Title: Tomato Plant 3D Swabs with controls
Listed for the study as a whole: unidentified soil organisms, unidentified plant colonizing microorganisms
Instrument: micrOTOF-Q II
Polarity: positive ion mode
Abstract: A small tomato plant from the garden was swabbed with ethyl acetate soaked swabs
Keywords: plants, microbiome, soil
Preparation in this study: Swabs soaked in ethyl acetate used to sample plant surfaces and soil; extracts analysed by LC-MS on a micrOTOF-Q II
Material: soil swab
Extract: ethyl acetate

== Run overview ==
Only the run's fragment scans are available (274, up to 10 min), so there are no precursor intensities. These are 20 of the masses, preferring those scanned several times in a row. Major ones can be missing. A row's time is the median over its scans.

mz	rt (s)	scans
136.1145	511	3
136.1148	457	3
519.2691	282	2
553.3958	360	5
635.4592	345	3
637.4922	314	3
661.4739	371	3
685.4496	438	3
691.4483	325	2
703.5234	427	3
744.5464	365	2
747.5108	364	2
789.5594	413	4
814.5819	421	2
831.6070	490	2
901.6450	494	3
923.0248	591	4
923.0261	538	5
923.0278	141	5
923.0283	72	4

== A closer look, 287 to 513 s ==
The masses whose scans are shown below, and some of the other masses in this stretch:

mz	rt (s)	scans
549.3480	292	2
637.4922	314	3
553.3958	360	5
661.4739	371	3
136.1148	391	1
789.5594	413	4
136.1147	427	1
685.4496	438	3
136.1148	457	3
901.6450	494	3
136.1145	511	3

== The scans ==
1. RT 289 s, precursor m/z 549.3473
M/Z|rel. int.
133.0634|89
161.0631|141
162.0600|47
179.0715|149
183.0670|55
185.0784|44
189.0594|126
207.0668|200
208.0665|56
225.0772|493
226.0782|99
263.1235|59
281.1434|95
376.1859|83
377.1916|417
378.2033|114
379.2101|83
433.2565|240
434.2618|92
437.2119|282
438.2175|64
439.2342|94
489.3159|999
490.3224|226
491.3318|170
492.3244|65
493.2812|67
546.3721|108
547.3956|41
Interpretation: Likely formula C29H50O8 ([M+Na]+, ion C29H50NaO8+). (p = 0.93).
Fragment ions:
- m/z 133.0634 C7H10NaO+
- m/z 179.0715 C10H11O3+
- m/z 183.0670 C9H11O4+
- m/z 185.0784 C7H14NaO4+
- m/z 207.0668 C11H11O4+
- m/z 225.0772 C11H13O5+
- m/z 377.1916 C19H30NaO6+ (C10H20O2 lost)
- m/z 433.2565 C23H38NaO6+ (C6H12O2 lost)
- m/z 437.2119 C21H34NaO8+ (C8H16 lost)
- m/z 489.3159 C27H46NaO6+ (C2H4O2 lost)
- m/z 491.3318 C27H48NaO6+ (C2H2O2 lost)
- m/z 493.2812 C25H42NaO8+ (C4H8 lost)

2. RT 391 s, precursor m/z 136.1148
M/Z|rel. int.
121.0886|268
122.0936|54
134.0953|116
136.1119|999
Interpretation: Ion formula C9H14N+; adduct and structure open. (p = 0.92)

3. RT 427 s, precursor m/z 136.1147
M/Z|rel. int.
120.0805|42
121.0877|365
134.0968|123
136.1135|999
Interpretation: Ion formula C9H14N+; adduct and structure open. (p = 0.92).
Fragment ions:
- m/z 120.0805 C8H10N+ (CH4 lost)
- m/z 136.1135 C9H14N+ precursor

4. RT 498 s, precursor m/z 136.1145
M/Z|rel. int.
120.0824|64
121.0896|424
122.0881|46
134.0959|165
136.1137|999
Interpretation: Ion formula C9H14N+; adduct and structure open. (p = 1.00).
Fragment ions:
- m/z 120.0824 C8H10N+ (CH4 lost)
- m/z 136.1137 C9H14N+ precursor

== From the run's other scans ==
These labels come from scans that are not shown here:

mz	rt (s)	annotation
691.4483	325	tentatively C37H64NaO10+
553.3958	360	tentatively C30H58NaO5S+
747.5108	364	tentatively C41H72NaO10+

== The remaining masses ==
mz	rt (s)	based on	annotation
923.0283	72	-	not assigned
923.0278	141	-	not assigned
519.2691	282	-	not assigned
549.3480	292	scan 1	probably C29H50O8 [M+Na]+
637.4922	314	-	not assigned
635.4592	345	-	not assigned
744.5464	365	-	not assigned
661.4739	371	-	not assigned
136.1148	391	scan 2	C9H14N+
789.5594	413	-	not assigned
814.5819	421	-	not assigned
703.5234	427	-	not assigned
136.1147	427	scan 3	C9H14N+
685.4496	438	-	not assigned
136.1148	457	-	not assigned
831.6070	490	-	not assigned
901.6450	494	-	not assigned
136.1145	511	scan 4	C9H14N+
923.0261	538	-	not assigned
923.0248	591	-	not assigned